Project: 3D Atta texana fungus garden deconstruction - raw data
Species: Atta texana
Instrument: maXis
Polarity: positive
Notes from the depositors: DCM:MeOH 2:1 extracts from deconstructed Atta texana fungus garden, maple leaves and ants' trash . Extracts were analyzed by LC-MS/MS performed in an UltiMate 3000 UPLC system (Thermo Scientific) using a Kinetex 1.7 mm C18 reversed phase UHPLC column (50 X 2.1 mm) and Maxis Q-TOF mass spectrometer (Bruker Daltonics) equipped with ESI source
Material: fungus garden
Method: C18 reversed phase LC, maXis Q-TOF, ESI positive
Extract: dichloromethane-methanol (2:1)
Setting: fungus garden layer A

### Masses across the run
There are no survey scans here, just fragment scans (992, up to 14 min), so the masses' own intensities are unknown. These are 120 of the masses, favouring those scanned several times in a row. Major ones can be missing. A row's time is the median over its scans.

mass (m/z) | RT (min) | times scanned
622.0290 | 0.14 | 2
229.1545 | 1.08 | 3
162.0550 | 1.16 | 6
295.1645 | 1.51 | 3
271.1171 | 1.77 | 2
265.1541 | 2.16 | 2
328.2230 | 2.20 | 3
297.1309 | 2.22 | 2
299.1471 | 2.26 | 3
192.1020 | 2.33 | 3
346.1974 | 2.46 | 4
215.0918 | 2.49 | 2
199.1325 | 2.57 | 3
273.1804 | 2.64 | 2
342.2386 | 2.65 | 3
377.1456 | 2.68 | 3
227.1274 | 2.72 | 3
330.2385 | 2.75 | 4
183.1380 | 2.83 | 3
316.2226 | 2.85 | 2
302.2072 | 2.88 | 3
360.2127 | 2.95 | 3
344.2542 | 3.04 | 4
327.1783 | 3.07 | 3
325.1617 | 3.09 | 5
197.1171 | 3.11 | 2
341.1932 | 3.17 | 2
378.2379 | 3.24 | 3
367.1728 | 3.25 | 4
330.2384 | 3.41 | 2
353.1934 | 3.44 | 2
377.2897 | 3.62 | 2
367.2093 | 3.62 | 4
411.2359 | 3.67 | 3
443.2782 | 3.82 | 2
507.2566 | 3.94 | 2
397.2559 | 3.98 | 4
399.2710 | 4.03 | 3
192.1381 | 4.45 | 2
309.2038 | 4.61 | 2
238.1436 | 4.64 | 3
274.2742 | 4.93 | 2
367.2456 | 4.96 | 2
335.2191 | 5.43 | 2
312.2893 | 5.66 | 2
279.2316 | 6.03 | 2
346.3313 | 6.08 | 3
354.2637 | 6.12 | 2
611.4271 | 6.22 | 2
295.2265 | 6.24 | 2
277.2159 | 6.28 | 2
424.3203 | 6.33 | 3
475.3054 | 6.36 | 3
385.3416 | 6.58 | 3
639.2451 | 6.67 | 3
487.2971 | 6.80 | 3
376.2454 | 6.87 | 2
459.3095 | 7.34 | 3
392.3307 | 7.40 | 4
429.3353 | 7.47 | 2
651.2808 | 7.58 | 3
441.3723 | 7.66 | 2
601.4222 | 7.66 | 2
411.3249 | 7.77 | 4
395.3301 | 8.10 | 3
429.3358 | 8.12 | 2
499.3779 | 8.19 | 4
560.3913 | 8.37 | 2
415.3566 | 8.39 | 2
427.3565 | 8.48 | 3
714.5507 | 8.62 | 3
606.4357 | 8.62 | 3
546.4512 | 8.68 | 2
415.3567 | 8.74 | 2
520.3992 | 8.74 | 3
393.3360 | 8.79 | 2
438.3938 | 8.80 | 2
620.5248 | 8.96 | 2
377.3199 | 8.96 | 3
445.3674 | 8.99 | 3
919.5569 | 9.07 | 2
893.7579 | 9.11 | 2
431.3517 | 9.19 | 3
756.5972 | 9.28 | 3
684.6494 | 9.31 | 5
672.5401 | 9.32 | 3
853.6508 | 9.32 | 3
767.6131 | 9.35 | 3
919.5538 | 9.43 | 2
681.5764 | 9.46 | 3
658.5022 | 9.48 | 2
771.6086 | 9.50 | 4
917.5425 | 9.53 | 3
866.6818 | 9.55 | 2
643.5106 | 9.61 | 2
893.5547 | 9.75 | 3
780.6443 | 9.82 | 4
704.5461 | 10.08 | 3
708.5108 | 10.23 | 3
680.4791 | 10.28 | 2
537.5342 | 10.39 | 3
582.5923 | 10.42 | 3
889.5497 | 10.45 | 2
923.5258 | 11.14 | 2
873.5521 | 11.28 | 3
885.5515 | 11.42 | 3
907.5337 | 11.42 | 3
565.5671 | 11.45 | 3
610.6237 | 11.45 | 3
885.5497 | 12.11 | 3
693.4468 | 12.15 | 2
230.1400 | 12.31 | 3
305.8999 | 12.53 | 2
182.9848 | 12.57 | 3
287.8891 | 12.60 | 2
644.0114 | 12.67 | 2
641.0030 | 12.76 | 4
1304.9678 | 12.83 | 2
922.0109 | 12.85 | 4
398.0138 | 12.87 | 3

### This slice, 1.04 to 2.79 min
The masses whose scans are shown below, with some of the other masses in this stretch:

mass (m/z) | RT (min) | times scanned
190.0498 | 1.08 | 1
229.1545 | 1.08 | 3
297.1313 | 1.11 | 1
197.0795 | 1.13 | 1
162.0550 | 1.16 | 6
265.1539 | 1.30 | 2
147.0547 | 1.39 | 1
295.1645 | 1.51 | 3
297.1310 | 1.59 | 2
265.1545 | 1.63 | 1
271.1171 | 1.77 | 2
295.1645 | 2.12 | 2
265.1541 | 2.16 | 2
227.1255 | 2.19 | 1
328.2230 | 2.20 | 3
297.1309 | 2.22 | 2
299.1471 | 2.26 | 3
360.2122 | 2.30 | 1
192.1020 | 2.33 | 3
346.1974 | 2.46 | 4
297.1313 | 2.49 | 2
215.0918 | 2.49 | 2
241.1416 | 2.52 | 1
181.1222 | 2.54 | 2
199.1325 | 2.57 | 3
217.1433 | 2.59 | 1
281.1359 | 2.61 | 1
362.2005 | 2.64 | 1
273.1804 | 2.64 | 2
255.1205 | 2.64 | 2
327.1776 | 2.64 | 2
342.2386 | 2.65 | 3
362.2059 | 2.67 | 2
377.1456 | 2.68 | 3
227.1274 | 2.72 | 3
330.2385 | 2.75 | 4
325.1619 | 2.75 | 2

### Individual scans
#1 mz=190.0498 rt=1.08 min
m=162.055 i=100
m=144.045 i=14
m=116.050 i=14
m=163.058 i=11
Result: Likely Kynurenic acid, O=C(O)c1cc(=O)c2ccccc2[nH]1 (C10H7NO3, [M+H]+). (p = 0.80). Class: Quinolines and derivatives.
Assigned peaks: 116.050 C8H6N+ (loss of C2H2O3) | 144.045 C9H6NO+ (loss of CH2O2) | 162.055 C9H8NO2+ (loss of CO)
Candidates for C10H7NO3 [M+H]+, with the chance of each: Kynurenic acid, O=C(O)c1cc(=O)c2ccccc2[nH]1 80% | 8-hydroxy-2-quinolinecarboxylic acid, O=C(O)c1ccc2cccc(O)c2n1 5% | other 15%

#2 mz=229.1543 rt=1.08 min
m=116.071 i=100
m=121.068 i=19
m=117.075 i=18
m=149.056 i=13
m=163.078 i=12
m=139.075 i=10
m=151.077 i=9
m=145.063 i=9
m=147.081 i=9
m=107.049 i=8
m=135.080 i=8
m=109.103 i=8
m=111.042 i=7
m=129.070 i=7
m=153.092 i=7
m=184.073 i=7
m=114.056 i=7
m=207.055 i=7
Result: C11H21N2O3+; most likely C11H20N2O3 as [M+H]+. No structure assigned. (p = 0.76). Class: Carboxylic acids and derivatives.
Assigned peaks: 107.049 C7H7O+ | 114.056 C5H8NO2+ (loss of C6H13NO) | 116.071 C5H10NO2+ (loss of C6H11NO) | 129.070 C10H9+ | 135.080 C9H11O+ | 139.075 C8H11O2+ (loss of C3H10N2O) | 147.081 C10H11O+ | 153.092 C9H13O2+ (loss of C2H8N2O)

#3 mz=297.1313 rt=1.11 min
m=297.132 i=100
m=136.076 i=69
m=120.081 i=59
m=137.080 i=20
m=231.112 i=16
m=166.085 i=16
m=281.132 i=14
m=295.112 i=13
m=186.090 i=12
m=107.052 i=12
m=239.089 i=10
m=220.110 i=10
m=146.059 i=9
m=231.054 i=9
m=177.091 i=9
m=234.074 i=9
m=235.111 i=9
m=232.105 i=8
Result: By mass alone: 136.076 C8H10NO+, 120.081 C8H10N+. No formula scored well. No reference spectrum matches.

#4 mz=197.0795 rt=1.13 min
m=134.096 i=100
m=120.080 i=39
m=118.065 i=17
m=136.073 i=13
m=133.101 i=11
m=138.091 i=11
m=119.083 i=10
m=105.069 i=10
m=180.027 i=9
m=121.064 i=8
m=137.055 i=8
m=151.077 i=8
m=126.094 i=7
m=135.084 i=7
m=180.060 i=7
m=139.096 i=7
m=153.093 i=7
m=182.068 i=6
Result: By mass alone: 134.096 C9H12N+, 120.080 C8H10N+, 118.065 C8H8N+. No formula scored well. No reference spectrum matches.

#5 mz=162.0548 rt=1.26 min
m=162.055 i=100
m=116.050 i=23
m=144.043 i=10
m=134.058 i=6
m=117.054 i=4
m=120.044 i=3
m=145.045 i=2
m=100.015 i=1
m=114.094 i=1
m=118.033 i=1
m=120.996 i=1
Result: C9H8NO2+; most likely C9H7NO2 as [M+H]+. No structure assigned. This scan alone may not settle the call. (p = 0.92).
Assigned peaks: 116.050 C8H6N+ (loss of CH2O2) | 120.044 C7H6NO+ (loss of C2H2O) | 162.055 C9H8NO2+ precursor
Candidates for C9H7NO2 [M+H]+, with the chance of each: 2,8-Quinolinediol, O=c1ccc2cccc(O)c2[nH]1 26% | 3-hydroxy-1H-quinolin-2-one, O=c1[nH]c2ccccc2cc1O 7% | 2,4-Quinolinediol, Oc1cc(O)c2ccccc2n1 4% | other 63%

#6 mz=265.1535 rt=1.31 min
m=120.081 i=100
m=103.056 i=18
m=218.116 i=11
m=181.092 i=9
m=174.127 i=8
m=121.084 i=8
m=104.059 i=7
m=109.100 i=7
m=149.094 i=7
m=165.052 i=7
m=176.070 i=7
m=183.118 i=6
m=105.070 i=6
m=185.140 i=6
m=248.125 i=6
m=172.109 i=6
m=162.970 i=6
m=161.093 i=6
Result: C14H21N2O3+; most likely C14H20N2O3 as [M+H]+. No structure assigned. (p = 0.80). Class: Carboxylic acids and derivatives.
Assigned peaks: 105.070 C8H9+ (loss of C6H12N2O3) | 120.081 C8H10N+ (loss of C6H11NO3) | 174.127 C12H16N+ (loss of C2H5NO3)

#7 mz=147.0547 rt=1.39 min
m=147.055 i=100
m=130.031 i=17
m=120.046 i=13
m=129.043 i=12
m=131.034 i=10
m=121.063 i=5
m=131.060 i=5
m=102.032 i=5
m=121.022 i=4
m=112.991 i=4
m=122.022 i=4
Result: The ion is C8H7N2O+. This scan alone may not settle the call.

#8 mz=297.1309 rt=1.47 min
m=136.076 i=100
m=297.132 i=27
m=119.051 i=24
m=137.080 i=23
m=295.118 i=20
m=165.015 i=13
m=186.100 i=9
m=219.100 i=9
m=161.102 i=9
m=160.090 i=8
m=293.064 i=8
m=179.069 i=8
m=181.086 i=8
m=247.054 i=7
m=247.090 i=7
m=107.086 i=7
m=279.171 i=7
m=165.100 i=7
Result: By mass alone: 136.076 C8H10NO+, 107.086 C8H11+. No formula scored well. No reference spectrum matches.

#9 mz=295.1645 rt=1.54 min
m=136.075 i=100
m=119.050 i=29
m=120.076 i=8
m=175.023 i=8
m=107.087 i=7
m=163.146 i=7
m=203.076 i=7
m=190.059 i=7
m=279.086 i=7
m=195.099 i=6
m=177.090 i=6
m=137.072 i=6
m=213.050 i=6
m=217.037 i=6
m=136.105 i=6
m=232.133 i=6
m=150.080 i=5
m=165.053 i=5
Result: C15H23N2O4+; most likely C15H22N2O4 as [M+H]+. No structure assigned. (p = 0.83). Class: Carboxylic acids and derivatives.
Assigned peaks: 136.075 C8H10NO+ (loss of C7H13NO3) | 177.090 C11H13O2+ (loss of C4H10N2O2) | 232.133 C14H18NO2+ (loss of CH5NO2)

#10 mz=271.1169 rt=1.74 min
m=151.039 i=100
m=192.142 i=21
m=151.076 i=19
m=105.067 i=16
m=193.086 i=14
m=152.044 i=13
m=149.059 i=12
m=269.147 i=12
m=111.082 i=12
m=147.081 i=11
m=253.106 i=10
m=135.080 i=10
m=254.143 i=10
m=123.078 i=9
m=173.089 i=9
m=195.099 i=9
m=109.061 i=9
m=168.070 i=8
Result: Ion formula probably C13H19O6+. (p = 0.83).
Assigned peaks: 135.080 C9H11O+ (loss of C4H8O5) | 147.081 C10H11O+ (loss of C3H8O5) | 151.039 C8H7O3+ (loss of C5H12O3) | 151.076 C9H11O2+ (loss of C4H8O4) | 193.086 C11H13O3+ (loss of C2H6O3) | 253.106 C13H17O5+ (loss of H2O)

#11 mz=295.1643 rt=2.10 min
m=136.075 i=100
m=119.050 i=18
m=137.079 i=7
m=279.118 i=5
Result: C15H23N2O4+; most likely C15H22N2O4 as [M+H]+. No structure assigned. (p = 0.96). Class: Carboxylic acids and derivatives.
Assigned peaks: 119.050 C8H7O+ (loss of C7H16N2O3) | 136.075 C8H10NO+ (loss of C7H13NO3)

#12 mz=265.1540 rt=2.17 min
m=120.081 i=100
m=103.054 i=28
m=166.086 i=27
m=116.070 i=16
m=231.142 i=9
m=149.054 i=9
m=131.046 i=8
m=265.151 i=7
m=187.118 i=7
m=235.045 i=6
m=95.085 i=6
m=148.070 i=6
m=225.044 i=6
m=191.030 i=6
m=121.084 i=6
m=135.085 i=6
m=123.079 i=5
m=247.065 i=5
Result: C14H21N2O3+; most likely C14H20N2O3 as [M+H]+. No structure assigned. (p = 0.95). Class: Carboxylic acids and derivatives.
Assigned peaks: 95.085 C7H11+ (loss of C7H10N2O3) | 103.054 C8H7+ (loss of C6H14N2O3) | 116.070 C5H10NO2+ (loss of C9H11NO) | 120.081 C8H10N+ (loss of C6H11NO3) | 123.079 C8H11O+ (loss of C6H10N2O2) | 131.046 C4H7N2O3+ (loss of C10H14) | 166.086 C9H12NO2+ (loss of C5H9NO)

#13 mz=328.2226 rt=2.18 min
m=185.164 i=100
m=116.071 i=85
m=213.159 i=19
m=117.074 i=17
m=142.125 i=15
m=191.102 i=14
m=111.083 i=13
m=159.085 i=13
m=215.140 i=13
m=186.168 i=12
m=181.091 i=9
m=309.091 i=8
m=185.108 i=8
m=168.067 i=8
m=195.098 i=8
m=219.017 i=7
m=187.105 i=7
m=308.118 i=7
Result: C16H30N3O4+; most likely C16H29N3O4 as [M+H]+. No structure assigned. (p = 0.88). Class: Carboxylic acids and derivatives.
Assigned peaks: 116.071 C5H10NO2+ | 185.164 C10H21N2O+ (loss of C6H9NO3) | 191.102 C7H15N2O4+ (loss of C9H15N)
Candidates for C16H29N3O4 [M+H]+, with the chance of each: Ile-Val-Pro, CCC(C)C(N)C(=O)NC(C(=O)N1CCCC1C(=O)O)C(C)C 31% | Leu-Val-Pro, CC(C)CC(N)C(=O)NC(C(=O)N1CCCC1C(=O)O)C(C)C 15% | Val-Ile-Pro, CCC(C)C(NC(=O)C(N)C(C)C)C(=O)N1CCCC1C(=O)O 12% | Val-Leu-Pro, CC(C)CC(NC(=O)C(N)C(C)C)C(=O)N1CCCC1C(=O)O 6% | other 36%

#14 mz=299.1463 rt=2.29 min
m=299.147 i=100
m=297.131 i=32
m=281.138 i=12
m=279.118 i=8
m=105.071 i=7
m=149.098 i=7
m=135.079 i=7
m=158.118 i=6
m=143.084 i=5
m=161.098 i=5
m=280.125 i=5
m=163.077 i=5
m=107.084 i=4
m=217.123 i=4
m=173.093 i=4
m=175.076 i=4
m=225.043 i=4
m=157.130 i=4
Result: Ion formula probably C13H24NaO6+. This scan alone may not settle the call.

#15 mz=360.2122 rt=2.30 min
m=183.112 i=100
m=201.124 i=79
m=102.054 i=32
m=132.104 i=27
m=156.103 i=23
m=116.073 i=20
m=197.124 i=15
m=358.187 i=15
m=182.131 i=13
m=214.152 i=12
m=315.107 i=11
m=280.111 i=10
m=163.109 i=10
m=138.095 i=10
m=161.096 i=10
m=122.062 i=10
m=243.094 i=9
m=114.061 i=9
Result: Ion formula probably C16H30N3O6+.

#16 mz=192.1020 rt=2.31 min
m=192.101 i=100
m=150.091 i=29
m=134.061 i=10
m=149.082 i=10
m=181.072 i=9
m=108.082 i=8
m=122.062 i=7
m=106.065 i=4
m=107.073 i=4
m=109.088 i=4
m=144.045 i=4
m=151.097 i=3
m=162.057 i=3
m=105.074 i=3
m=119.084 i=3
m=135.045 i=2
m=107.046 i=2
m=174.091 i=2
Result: The ion is C11H14NO2+. This scan alone may not settle the call.

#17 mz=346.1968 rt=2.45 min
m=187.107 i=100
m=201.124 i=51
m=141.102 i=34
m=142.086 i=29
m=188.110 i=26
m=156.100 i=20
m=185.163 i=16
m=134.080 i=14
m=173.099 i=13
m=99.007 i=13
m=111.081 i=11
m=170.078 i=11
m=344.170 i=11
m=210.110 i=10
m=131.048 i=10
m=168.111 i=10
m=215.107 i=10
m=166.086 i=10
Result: Ion formula probably C15H28N3O6+. (p = 0.61).
Assigned peaks: 111.081 C7H11O+ | 131.048 C7H5N3+• | 141.102 C7H13N2O+ | 142.086 C7H12NO2+ | 166.086 C9H12NO2+ (loss of C6H16N2O4) | 170.078 C3H12N3O5+ (loss of C12H16O) | 187.107 C8H15N2O3+ (loss of C7H13NO3) | 201.124 C9H17N2O3+ (loss of C6H11NO3) | 215.107 C14H15O2+
Candidates for C15H27N3O6 [M+H]+, with the chance of each: Val-Asp-Ile, CCC(C)C(NC(=O)C(CC(=O)O)NC(=O)C(N)C(C)C)C(=O)O 6% | Leu-Asp-Val, CC(C)CC(N)C(=O)NC(CC(=O)O)C(=O)NC(C(=O)O)C(C)C 5% | other 89%

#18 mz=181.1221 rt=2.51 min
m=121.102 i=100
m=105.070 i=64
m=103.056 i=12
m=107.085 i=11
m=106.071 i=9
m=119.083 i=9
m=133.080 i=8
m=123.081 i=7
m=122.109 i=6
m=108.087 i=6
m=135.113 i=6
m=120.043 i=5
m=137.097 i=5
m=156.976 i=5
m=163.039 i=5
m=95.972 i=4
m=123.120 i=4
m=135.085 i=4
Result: The ion is C11H17O2+. This scan alone may not settle the call. (p = 0.96).
Assigned peaks: 105.070 C8H9+ (loss of C3H8O2) | 107.085 C8H11+ (loss of C3H6O2) | 121.102 C9H13+ (loss of C2H4O2) | 123.081 C8H11O+ (loss of C3H6O) | 137.097 C9H13O+ (loss of C2H4O)

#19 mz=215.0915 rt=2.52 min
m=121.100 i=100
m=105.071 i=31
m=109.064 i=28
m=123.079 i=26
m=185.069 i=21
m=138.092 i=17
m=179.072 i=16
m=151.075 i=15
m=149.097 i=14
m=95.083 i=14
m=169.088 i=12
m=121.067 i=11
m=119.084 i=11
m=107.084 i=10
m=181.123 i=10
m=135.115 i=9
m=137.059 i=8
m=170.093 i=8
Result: Ion formula probably C10H15O5+. This scan alone may not settle the call.

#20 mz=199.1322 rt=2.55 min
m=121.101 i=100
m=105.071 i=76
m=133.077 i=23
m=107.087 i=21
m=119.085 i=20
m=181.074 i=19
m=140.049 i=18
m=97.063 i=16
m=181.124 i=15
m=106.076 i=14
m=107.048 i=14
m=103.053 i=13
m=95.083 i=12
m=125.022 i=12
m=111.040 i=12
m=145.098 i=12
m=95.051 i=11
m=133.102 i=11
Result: The ion is C11H19O3+.

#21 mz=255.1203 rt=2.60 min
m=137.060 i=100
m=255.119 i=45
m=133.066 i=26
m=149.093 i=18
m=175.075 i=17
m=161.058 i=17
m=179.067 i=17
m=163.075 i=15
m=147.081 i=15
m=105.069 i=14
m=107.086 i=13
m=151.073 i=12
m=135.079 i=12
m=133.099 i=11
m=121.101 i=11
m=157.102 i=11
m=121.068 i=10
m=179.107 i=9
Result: Ion formula probably C11H20NaO5+. (p = 0.59).
Assigned peaks: 105.069 C8H9+ | 107.086 C8H11+ | 121.101 C9H13+ | 133.066 C9H9O+ | 137.060 C8H9O2+ | 147.081 C10H11O+ | 149.093 C8H14NaO+ (loss of C3H6O4) | 151.073 C7H12NaO2+ (loss of C4H8O3) | 163.075 C10H11O2+ | 179.067 C8H12NaO3+ (loss of C3H8O2) | 179.107 C11H15O2+ | 255.119 C11H20NaO5+ precursor
Candidates for C11H20O5 [M+Na]+, with the chance of each: neopentyl glycol adipate, CC(C)(CO)COC(=O)CCCCC(=O)O 19% | other 81%

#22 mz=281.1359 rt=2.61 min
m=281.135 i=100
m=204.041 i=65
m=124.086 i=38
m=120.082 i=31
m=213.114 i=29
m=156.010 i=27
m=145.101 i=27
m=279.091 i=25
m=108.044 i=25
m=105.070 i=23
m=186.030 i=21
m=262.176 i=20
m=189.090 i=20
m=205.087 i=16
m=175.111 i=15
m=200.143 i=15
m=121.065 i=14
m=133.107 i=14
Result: By mass alone: 145.101 C11H13+, 105.070 C8H9+. No formula scored well. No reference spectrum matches.

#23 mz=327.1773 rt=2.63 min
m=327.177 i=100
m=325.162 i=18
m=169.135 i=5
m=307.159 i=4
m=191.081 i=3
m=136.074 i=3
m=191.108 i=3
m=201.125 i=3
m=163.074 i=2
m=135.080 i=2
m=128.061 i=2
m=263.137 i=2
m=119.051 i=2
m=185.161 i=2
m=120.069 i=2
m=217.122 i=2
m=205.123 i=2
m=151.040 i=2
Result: Ion formula probably C16H24N4NaO2+. This scan alone may not settle the call.

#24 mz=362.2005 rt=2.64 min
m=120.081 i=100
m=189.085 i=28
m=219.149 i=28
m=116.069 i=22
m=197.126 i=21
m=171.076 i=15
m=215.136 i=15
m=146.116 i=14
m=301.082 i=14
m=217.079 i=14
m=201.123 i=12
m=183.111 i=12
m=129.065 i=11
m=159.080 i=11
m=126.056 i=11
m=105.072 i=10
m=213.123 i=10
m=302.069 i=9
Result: By mass alone: 129.065 C5H9N2O2+, 120.081 C8H10N+. No formula scored well. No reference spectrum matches.

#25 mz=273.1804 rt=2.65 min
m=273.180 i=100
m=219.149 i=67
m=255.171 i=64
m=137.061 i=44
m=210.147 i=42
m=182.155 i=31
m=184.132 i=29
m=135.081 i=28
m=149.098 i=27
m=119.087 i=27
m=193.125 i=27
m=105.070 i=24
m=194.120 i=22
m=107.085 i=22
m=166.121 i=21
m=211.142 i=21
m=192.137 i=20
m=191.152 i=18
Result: Ion formula probably C13H25N2O4+. This scan alone may not settle the call.

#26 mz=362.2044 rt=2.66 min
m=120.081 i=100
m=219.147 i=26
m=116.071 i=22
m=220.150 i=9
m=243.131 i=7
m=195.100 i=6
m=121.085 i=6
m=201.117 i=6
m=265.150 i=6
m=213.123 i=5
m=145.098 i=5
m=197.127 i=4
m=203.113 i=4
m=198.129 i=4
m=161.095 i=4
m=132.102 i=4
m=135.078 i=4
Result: By mass alone: 120.081 C8H10N+, 116.071 C5H10NO2+. No formula scored well. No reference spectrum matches.

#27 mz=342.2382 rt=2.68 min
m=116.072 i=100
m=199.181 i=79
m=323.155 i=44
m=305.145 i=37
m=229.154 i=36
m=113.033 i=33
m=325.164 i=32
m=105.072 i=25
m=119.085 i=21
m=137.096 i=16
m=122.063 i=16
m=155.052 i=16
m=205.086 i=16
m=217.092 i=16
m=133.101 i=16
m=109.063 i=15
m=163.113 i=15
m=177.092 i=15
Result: Ion formula probably C17H32N3O4+.

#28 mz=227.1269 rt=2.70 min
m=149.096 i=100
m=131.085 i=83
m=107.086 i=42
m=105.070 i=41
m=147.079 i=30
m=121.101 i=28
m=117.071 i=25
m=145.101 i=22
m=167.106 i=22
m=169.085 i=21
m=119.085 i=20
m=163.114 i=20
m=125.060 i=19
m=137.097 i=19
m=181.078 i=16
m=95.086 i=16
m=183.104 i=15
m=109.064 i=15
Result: Tentatively 12-hydroxyjasmonic acid, O=C(O)CC1CCC(=O)C1CC=CCCO (C12H18O4, [M+H]+). (p = 0.50). Class: Fatty Acyls. This scan alone may not settle the call.
Assigned peaks: 95.086 C7H11+ (loss of C5H8O4) | 105.070 C8H9+ (loss of C4H10O4) | 107.086 C8H11+ (loss of C4H8O4) | 109.064 C7H9O+ (loss of C5H10O3) | 119.085 C9H11+ (loss of C3H8O4) | 121.101 C9H13+ (loss of C3H6O4) | 125.060 C7H9O2+ (loss of C5H10O2) | 131.085 C10H11+ | 137.097 C9H13O+ (loss of C3H6O3) | 145.101 C11H13+ | 149.096 C10H13O+ (loss of C2H6O3) | 167.106 C10H15O2+ (loss of C2H4O2) | 169.085 C9H13O3+ (loss of C3H6O)
Candidates for C12H18O4 [M+H]+, with the chance of each: 12-hydroxyjasmonic acid, O=C(O)CC1CCC(=O)C1CC=CCCO 50% | 4'-hydroxyjasmonic acid, CC(O)C=CCC1C(=O)CCC1CC(=O)O 7% | 8-hydroxyjasmonic acid, CCC=CC(O)C1C(=O)CCC1CC(=O)O 3% | other 40%

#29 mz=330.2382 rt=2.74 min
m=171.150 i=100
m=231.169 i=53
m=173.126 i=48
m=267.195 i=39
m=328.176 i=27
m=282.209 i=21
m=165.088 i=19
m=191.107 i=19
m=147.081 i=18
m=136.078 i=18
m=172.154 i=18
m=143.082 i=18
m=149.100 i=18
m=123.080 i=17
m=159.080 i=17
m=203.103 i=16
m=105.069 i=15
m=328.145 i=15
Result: Ion formula probably C16H32N3O4+.

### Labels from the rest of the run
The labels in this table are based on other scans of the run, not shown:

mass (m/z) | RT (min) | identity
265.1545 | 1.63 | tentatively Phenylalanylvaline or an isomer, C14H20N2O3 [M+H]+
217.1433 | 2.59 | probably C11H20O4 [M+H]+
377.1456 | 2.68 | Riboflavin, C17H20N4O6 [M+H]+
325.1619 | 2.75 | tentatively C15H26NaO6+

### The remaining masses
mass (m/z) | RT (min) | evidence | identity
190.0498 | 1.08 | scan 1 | likely Kynurenic acid, C10H7NO3 [M+H]+
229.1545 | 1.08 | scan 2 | probably C11H20N2O3 [M+H]+
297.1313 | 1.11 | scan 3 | unknown
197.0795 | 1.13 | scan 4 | unknown
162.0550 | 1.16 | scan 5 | probably C9H7NO2 [M+H]+
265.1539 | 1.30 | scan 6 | probably C14H20N2O3 [M+H]+
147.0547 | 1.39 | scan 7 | probably C8H7N2O+
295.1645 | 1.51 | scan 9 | probably C15H22N2O4 [M+H]+
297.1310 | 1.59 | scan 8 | unknown
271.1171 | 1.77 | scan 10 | tentatively C13H19O6+
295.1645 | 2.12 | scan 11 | probably C15H22N2O4 [M+H]+
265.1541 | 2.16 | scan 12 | probably C14H20N2O3 [M+H]+
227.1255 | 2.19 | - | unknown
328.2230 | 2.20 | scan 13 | probably C16H29N3O4 [M+H]+
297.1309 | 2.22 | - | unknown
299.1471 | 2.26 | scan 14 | tentatively C13H24NaO6+
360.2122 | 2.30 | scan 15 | tentatively C16H30N3O6+
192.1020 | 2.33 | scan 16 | probably C11H14NO2+
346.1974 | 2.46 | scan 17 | tentatively C15H28N3O6+
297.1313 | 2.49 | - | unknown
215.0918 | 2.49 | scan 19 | tentatively C10H15O5+
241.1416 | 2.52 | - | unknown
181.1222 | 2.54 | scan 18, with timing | probably [M+H-2H2O]+ of the molecule that gives 217.1433 (C11H20O4)
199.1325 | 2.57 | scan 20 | probably C11H19O3+
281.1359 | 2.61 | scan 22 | unknown
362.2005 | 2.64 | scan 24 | unknown
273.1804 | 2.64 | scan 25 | tentatively C13H25N2O4+
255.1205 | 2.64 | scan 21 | tentatively C11H20NaO5+
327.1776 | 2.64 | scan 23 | tentatively C16H24N4NaO2+
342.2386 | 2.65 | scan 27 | tentatively C17H32N3O4+
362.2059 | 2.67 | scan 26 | unknown
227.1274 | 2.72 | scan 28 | tentatively 12-hydroxyjasmonic acid, C12H18O4 [M+H]+
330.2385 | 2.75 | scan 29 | tentatively C16H32N3O4+

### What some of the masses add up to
- At 2.59 min, 2 masses probably come from one molecule, C11H20O4: 217.1433 [M+H]+ and 181.1222 [M+H-2H2O]+.